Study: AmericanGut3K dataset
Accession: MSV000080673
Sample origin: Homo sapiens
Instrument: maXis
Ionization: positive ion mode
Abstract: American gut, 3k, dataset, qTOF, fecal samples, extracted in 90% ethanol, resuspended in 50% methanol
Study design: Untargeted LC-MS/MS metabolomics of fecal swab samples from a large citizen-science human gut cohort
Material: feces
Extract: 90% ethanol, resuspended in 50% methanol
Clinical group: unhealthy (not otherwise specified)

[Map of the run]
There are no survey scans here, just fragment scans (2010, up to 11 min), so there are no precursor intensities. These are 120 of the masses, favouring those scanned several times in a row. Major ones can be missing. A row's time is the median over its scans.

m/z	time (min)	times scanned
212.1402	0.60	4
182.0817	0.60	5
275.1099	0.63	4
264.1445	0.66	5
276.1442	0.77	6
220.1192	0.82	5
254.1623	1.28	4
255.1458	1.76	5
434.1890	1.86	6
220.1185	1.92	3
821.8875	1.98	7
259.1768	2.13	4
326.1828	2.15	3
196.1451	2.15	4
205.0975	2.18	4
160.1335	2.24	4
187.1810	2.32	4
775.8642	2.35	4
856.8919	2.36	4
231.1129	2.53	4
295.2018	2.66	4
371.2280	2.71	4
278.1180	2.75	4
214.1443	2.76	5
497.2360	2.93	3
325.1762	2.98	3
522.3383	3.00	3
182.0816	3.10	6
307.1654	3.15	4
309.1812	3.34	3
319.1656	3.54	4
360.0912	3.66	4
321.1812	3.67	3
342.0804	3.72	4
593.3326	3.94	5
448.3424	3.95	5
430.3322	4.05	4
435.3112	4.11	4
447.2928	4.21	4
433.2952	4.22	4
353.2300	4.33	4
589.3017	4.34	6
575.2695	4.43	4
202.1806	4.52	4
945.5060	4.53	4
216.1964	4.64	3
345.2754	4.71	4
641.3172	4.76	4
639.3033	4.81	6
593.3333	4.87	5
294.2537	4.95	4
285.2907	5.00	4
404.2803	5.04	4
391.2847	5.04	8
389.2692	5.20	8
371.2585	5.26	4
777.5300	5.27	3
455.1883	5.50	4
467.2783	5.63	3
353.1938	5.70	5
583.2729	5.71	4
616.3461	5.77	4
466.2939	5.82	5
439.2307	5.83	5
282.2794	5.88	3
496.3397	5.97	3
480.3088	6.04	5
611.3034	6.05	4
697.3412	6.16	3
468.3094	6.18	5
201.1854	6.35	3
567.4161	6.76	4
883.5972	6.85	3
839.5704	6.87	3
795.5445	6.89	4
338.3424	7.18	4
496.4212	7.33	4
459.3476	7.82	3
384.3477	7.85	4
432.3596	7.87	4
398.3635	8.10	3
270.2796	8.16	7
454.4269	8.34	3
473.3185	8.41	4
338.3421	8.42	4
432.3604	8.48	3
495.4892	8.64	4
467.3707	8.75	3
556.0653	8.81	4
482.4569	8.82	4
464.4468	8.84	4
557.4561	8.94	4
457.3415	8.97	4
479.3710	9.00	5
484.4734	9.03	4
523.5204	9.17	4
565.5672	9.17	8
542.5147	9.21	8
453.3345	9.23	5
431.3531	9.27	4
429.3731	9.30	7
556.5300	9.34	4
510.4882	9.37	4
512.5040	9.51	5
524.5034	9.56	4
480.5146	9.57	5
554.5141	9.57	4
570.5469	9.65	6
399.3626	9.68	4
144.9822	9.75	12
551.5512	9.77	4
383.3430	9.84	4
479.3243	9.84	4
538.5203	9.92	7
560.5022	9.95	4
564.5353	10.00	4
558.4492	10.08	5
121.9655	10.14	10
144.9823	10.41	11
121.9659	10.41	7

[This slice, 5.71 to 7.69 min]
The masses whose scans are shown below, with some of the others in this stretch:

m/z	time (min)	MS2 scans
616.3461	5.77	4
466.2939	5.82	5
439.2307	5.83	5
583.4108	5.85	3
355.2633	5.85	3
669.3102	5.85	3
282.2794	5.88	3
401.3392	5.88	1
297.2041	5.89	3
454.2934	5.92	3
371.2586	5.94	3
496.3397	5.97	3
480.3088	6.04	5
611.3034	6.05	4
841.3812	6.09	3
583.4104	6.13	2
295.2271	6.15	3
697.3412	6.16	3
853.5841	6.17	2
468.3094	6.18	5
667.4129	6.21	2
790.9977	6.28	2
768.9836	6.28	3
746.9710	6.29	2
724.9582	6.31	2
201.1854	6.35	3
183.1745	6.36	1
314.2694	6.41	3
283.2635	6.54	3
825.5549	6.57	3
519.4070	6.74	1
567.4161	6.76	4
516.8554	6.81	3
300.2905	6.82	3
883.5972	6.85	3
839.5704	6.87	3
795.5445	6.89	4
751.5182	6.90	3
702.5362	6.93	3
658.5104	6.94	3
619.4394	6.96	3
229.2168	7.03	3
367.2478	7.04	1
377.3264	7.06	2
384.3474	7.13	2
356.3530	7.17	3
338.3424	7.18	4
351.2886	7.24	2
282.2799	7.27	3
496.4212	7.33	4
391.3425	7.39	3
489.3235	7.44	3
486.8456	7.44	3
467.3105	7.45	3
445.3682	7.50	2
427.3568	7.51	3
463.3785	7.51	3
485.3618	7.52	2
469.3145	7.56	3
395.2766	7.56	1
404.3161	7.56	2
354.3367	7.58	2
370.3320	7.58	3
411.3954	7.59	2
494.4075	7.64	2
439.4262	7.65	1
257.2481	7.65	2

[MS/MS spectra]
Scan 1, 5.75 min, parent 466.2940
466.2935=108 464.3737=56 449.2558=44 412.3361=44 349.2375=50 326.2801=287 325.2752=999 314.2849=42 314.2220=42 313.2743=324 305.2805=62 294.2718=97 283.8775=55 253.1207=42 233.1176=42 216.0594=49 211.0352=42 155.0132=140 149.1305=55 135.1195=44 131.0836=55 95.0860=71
LPE 17:1, C22H44NO7P, [M+H]+; lysophosphatidylethanolamine by its class-specific fragments. Double-bond position and branching are not determined.
Peak assignments: 95.0860 C7H11+; 233.1176 C14H17O3+; 253.1207 C10H22O5P+; 313.2743 C19H37O3+ (loss of C3H8NO4P); 349.2375 C21H33O4+; 466.2935 precursor

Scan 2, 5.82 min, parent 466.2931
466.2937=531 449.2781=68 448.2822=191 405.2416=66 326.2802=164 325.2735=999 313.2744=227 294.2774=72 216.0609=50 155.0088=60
Level 3: LPE 17:1 | C22H44NO7P | [M+H]+.
Peak assignments: 313.2744 C19H37O3+ (loss of C3H8NO4P); 325.2735 C20H37O3+ (loss of C2H8NO4P); 448.2822 C22H43NO6P+ (loss of H2O); 466.2937 precursor

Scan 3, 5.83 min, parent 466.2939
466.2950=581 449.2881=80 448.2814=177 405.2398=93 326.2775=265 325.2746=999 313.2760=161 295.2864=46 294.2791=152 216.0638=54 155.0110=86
lysophosphatidylethanolamine; LPE 17:1; C22H44NO7P; [M+H]+.
Peak assignments: 155.0110 C3H8O5P+; 216.0638 C5H15NO6P+; 294.2791 C19H36NO+ (loss of C3H9O6P); 325.2746 C20H37O3+ (loss of C2H8NO4P); 405.2398 C20H38O6P+ (loss of C2H7NO); 448.2814 C22H43NO6P+ (loss of H2O); 466.2950 precursor

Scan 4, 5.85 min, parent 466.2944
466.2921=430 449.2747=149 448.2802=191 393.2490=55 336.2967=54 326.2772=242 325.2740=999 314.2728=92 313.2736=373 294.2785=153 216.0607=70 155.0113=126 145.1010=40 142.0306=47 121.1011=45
LPE 17:1, C22H44NO7P, [M+H]+; lysophosphatidylethanolamine by its class-specific fragments. Double-bond position and branching are not determined.
Peak assignments: 121.1011 C9H13+; 145.1010 C11H13+; 155.0113 C3H8O5P+; 294.2785 C19H36NO+ (loss of C3H9O6P); 313.2736 C19H37O3+ (loss of C3H8NO4P); 325.2740 C20H37O3+ (loss of C2H8NO4P); 448.2802 C22H43NO6P+ (loss of H2O); 466.2921 precursor

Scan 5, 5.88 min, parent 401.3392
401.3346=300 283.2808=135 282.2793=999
Ranked ion formulas (unconfirmed): C22H45N2O4+ 0.40. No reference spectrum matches.

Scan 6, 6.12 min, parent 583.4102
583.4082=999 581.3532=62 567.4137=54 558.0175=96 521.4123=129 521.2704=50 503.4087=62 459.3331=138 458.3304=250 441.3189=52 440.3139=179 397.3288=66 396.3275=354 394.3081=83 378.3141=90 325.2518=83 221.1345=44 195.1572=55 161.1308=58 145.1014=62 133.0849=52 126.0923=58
Fragments with one fitting formula: 145.1014 C11H13+. No confident formula. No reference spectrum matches.

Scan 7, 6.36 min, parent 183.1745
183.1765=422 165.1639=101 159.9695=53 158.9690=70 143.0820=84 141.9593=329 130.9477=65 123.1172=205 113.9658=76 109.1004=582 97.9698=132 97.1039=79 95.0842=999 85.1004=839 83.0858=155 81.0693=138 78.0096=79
The ion is C12H23O+. Another ion of the same compound would help confirm this. Estimated probability 0.98.
Peak assignments: 81.0693 C6H9+ (loss of C6H14O); 83.0858 C6H11+ (loss of C6H12O); 85.1004 C6H13+ (loss of C6H10O); 109.1004 C8H13+ (loss of C4H10O); 123.1172 C9H15+ (loss of C3H8O); 165.1639 C12H21+ (loss of H2O)

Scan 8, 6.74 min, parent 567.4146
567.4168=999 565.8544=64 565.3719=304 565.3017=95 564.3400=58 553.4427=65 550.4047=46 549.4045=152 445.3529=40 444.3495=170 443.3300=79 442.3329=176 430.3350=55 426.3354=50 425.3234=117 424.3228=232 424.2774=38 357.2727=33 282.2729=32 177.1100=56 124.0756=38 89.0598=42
Best ion formula, uncertain: C35H55N2O4+. A better scan would help confirm this.

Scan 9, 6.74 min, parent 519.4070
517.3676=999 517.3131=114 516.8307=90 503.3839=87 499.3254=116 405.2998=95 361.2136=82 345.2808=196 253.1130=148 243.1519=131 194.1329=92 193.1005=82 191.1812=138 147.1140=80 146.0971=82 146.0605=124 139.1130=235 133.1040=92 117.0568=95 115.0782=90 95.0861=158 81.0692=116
Fragments with one fitting formula: 95.0861 C7H11+, 81.0692 C6H9+. No confident formula. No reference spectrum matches.

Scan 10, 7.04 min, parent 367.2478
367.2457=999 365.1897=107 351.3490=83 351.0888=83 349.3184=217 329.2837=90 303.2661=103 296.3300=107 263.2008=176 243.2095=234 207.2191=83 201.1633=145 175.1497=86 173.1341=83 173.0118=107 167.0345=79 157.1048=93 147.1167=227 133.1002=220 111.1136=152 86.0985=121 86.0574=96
Best ion formula, uncertain: C21H35O5+.

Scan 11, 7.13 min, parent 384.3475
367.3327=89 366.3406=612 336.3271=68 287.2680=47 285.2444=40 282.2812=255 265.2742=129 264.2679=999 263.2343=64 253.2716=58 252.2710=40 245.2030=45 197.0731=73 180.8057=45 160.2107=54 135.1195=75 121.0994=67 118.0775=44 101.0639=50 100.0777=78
Best ion formula, uncertain: C23H46NO3+. Another ion of the same compound would help confirm this. Estimated probability 0.73.
Peak assignments: 264.2679 C18H34N+ (loss of C5H12O3); 336.3271 C22H42NO+ (loss of CH4O2)

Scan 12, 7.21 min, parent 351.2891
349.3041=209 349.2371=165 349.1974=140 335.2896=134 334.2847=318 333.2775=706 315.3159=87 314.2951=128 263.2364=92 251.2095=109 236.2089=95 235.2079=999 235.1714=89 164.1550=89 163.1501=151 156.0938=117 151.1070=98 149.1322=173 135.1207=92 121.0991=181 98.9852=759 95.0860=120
Best ion formula, uncertain: C22H39O3+.

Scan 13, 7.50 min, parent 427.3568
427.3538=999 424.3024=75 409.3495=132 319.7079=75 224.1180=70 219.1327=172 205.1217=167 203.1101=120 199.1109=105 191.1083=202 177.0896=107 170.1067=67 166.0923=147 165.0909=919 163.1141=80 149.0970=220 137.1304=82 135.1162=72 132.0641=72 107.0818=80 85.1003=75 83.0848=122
Ranked ion formulas (unconfirmed): C29H47O2+ 0.83. Under C29H47O2+: peaks explained: 205.1217 C13H17O2+, 199.1109 C14H15O+, 165.0909 C10H13O2+, 149.0970 C10H13O+, 135.1162 C10H15+, 85.1003 C6H13+, 83.0848 C6H11+. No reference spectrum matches.

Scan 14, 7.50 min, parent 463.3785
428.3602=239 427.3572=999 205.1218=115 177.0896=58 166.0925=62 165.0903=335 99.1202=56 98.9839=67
Tentatively Cc1c(C)c2c(c(C)c1O)CCC(C)(CCCC(C)CCCC(C)(O)CCCC(C)(C)O)O2 or a related isomer (C29H50O4, [M+H]+). Estimated probability 0.51. Class: Prenol lipids.
Peak assignments: 165.0903 C10H13O2+; 205.1218 C13H17O2+; 427.3572 C29H47O2+ (loss of 2 H2O)
Chance of each structure for C29H50O4 [M+H]+: 0.37 Cc1c(C)c2c(c(C)c1O)CCC(C)(CCCC(C)CCCC(C)(O)CCCC(C)(C)O)O2; 0.10 CC1=C(C)C(=O)C(CCC(C)(O)CCCC(C)CCCC(C)CCCC(C)(C)O)=C(C)C1=O; 0.09 Cc1c(C)c2c(c(C)c1O)CCC(C)(CCCC(C)CC(O)CC(C)CCCC(C)(C)O)O2; 0.04 Cc1c(C)c2c(c(C)c1O)CC(O)C(C)(CCCC(C)CCCC(C)CCCC(C)CO)O2 (in silico); 0.40 other

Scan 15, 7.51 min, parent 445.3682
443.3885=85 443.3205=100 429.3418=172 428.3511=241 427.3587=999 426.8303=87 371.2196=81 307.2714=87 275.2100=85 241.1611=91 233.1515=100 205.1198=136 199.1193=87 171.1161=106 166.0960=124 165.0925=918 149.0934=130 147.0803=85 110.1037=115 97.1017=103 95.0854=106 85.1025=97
Comes out with scan 14, and the two masses fit one molecule, C29H50O4, as [M+H]+ there and [M+H-H2O]+ here. That would make the ion C29H49O3+.

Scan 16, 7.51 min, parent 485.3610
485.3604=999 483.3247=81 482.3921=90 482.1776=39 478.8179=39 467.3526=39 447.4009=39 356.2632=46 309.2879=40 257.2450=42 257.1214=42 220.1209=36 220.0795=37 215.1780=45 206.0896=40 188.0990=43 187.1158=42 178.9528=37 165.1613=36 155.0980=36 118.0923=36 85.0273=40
Comes out with scan 14, and together they fit one molecule, C29H50O4, as [M+H]+ there and [M+Na]+ here. Without that clue: Best ion formula, uncertain: C31H49O4+. A better scan would help confirm this.

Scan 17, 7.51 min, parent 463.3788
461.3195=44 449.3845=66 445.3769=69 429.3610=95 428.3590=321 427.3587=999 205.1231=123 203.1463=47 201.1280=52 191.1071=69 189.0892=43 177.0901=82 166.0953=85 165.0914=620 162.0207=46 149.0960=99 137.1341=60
The ion is C29H51O4+. A better scan would help confirm this. Estimated probability 0.92.
Peak assignments: 149.0960 C10H13O+; 165.0914 C10H13O2+; 177.0901 C11H13O2+; 191.1071 C12H15O2+; 201.1280 C14H17O+; 205.1231 C13H17O2+; 427.3587 C29H47O2+ (loss of 2 H2O)

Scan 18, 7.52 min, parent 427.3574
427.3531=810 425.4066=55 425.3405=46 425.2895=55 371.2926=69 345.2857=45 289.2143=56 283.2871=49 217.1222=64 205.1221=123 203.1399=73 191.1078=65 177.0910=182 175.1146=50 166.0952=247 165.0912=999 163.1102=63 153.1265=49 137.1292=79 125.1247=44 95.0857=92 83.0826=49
Comes out with scan 14, and together they fit one molecule, C29H50O4, as [M+H]+ there and [M+H-2H2O]+ here. From this scan alone: Fragments with one fitting formula: 165.0912 C10H13O2+, 95.0857 C7H11+. Ranked ion formulas (unconfirmed): C29H47O2+ 0.41. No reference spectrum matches.

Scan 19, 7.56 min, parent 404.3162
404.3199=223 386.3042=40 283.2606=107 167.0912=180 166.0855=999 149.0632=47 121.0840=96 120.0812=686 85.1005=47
Tentatively Phe-C16:0, CCCCCCCCCCCCCCCC(=O)NC(Cc1ccccc1)C(=O)O or a related isomer (C25H41NO3, [M+H]+). A better scan would help confirm this. Estimated probability 0.69.
Peak assignments: 85.1005 C6H13+; 120.0812 C8H10N+; 166.0855 C9H12NO2+; 386.3042 C25H40NO2+ (loss of H2O); 404.3199 precursor
Chance of each structure for C25H41NO3 [M+H]+: 0.39 Phe-C16:0, CCCCCCCCCCCCCCCC(=O)NC(Cc1ccccc1)C(=O)O; 0.61 other

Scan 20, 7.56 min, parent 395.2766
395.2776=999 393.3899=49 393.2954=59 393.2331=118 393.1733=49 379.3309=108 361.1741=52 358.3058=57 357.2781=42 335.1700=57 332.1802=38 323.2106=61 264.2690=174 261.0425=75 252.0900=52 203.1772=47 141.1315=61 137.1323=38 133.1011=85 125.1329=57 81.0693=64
Fragments with one fitting formula: 137.1323 C10H17+, 133.1011 C10H13+, 125.1329 C9H17+, 81.0693 C6H9+. No confident formula. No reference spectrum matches.

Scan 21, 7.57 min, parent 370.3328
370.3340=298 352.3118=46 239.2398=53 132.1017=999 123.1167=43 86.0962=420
The ion is C22H44NO3+. A better scan would help confirm this. Estimated probability 0.98.
Peak assignments: 86.0962 C5H12N+; 123.1167 C9H15+; 132.1017 C6H14NO2+; 370.3340 precursor

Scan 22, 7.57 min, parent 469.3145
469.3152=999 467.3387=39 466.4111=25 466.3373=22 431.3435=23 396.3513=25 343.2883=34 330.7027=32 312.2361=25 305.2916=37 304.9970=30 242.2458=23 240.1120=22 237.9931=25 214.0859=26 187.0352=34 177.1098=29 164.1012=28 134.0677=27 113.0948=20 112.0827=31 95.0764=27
Best ion formula, uncertain: C26H45O7+. A better scan would help confirm this.

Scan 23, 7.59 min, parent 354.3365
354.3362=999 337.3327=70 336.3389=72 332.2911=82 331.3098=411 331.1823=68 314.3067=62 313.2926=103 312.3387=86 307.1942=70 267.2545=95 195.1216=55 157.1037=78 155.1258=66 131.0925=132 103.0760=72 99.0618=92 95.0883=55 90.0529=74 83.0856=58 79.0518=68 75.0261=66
Best ion formula, uncertain: C22H44NO2+.

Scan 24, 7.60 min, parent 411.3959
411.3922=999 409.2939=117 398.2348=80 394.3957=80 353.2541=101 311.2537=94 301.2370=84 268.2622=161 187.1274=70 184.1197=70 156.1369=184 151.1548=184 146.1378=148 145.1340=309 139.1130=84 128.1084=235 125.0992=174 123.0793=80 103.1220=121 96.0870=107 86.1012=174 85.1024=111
Best ion formula, uncertain: C25H51N2O2+. A better scan would help confirm this.

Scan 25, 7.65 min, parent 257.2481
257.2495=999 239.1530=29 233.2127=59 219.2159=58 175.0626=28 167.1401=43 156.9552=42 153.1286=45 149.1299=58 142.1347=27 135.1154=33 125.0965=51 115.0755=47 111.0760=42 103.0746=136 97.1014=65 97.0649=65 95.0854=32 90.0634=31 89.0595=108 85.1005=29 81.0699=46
Fragments with one fitting formula: 115.0755 C6H11O2+, 97.1014 C7H13+, 89.0595 C4H9O2+, 85.1005 C6H13+. Possible markers: 89.0595 (polyethylene glycol unit). No confident formula. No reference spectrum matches.

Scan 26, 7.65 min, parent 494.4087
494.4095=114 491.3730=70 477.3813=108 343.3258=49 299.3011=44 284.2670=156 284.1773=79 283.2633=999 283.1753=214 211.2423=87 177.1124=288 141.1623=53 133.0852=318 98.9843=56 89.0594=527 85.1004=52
Neutral losses: NH3 to 477.3813. Fragments with one fitting formula: 89.0594 C4H9O2+. Possible markers: 89.0594 (polyethylene glycol unit). No confident formula. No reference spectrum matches.

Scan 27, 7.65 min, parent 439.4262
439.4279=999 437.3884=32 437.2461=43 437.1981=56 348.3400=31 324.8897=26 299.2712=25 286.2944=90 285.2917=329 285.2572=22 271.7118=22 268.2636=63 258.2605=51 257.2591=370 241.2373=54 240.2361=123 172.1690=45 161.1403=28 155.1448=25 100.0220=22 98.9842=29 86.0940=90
Likely formula C27H54N2O2 ([M+H]+, ion C27H55N2O2+).

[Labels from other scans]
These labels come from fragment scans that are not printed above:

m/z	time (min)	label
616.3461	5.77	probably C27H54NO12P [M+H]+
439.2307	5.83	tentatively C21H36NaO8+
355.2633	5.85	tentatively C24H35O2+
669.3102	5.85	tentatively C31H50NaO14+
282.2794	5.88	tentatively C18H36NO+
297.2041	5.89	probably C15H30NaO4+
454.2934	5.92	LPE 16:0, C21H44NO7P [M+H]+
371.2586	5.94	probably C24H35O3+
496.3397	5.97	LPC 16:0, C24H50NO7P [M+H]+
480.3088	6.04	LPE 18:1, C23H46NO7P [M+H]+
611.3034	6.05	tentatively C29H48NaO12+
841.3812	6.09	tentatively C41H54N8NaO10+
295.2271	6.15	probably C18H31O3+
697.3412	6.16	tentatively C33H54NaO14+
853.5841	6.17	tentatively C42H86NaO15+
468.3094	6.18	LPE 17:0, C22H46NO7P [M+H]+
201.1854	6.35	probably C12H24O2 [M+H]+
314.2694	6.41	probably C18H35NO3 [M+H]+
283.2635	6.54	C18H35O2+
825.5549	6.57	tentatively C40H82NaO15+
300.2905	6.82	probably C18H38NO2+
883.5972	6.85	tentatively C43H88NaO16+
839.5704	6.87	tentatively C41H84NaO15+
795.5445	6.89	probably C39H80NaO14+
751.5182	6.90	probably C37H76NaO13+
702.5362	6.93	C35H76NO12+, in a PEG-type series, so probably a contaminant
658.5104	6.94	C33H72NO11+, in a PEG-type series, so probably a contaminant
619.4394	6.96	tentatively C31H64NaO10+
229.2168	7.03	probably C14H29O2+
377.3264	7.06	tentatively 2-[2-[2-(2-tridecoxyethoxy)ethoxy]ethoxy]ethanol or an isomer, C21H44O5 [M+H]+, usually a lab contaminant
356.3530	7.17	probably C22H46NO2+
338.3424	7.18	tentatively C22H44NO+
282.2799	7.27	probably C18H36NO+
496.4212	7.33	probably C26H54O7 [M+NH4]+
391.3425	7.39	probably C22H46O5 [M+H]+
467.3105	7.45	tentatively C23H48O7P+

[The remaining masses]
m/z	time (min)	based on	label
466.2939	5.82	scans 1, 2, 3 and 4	LPE 17:1, C22H44NO7P [M+H]+
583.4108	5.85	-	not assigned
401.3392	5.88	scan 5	not assigned
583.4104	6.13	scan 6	not assigned
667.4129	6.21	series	likely an ethoxylated polymer, one of a series with steps of C2H4O
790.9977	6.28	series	likely an ethoxylated polymer, one of a series with steps of C2H4O
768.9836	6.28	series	likely an ethoxylated polymer, one of a series with steps of C2H4O
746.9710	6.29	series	likely an ethoxylated polymer, one of a series with steps of C2H4O
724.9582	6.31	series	likely an ethoxylated polymer, one of a series with steps of C2H4O
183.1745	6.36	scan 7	probably C12H23O+
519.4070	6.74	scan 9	not assigned
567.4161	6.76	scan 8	tentatively C35H55N2O4+
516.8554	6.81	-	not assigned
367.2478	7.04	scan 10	tentatively C21H35O5+
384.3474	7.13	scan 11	tentatively C23H46NO3+
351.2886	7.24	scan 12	tentatively C22H39O3+
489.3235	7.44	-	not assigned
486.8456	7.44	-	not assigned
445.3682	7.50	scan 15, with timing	probably [M+H-H2O]+ of the molecule that gives 463.3785 (C29H50O4)
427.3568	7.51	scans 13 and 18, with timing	probably [M+H-2H2O]+ of the molecule that gives 463.3785 (C29H50O4)
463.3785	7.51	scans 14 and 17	tentatively Cc1c(C)c2c(c(C)c1O)CCC(C)(CCCC(C)CCCC(C)(O)CCCC(C)(C)O)O2 or an isomer, C29H50O4 [M+H]+
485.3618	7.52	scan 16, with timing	tentatively C31H49O4+, though it may just be [M+Na]+ of the molecule that gives 463.3785 (C29H50O4)
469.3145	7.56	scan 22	tentatively C26H45O7+
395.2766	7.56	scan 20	not assigned
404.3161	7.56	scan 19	tentatively Phe-C16:0 or an isomer, C25H41NO3 [M+H]+
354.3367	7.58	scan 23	tentatively C22H44NO2+
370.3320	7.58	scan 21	probably C22H44NO3+
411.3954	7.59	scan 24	tentatively C25H51N2O2+
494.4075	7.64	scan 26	not assigned
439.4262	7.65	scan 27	probably C27H54N2O2 [M+H]+
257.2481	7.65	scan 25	not assigned

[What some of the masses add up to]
- At 7.51 min, 3 masses probably come from one molecule, tentatively Cc1c(C)c2c(c(C)c1O)CCC(C)(CCCC(C)CCCC(C)(O)CCCC(C)(C)O)O2 or an isomer (C29H50O4): 463.3785 [M+H]+, 445.3682 [M+H-H2O]+ and 427.3568 [M+H-2H2O]+.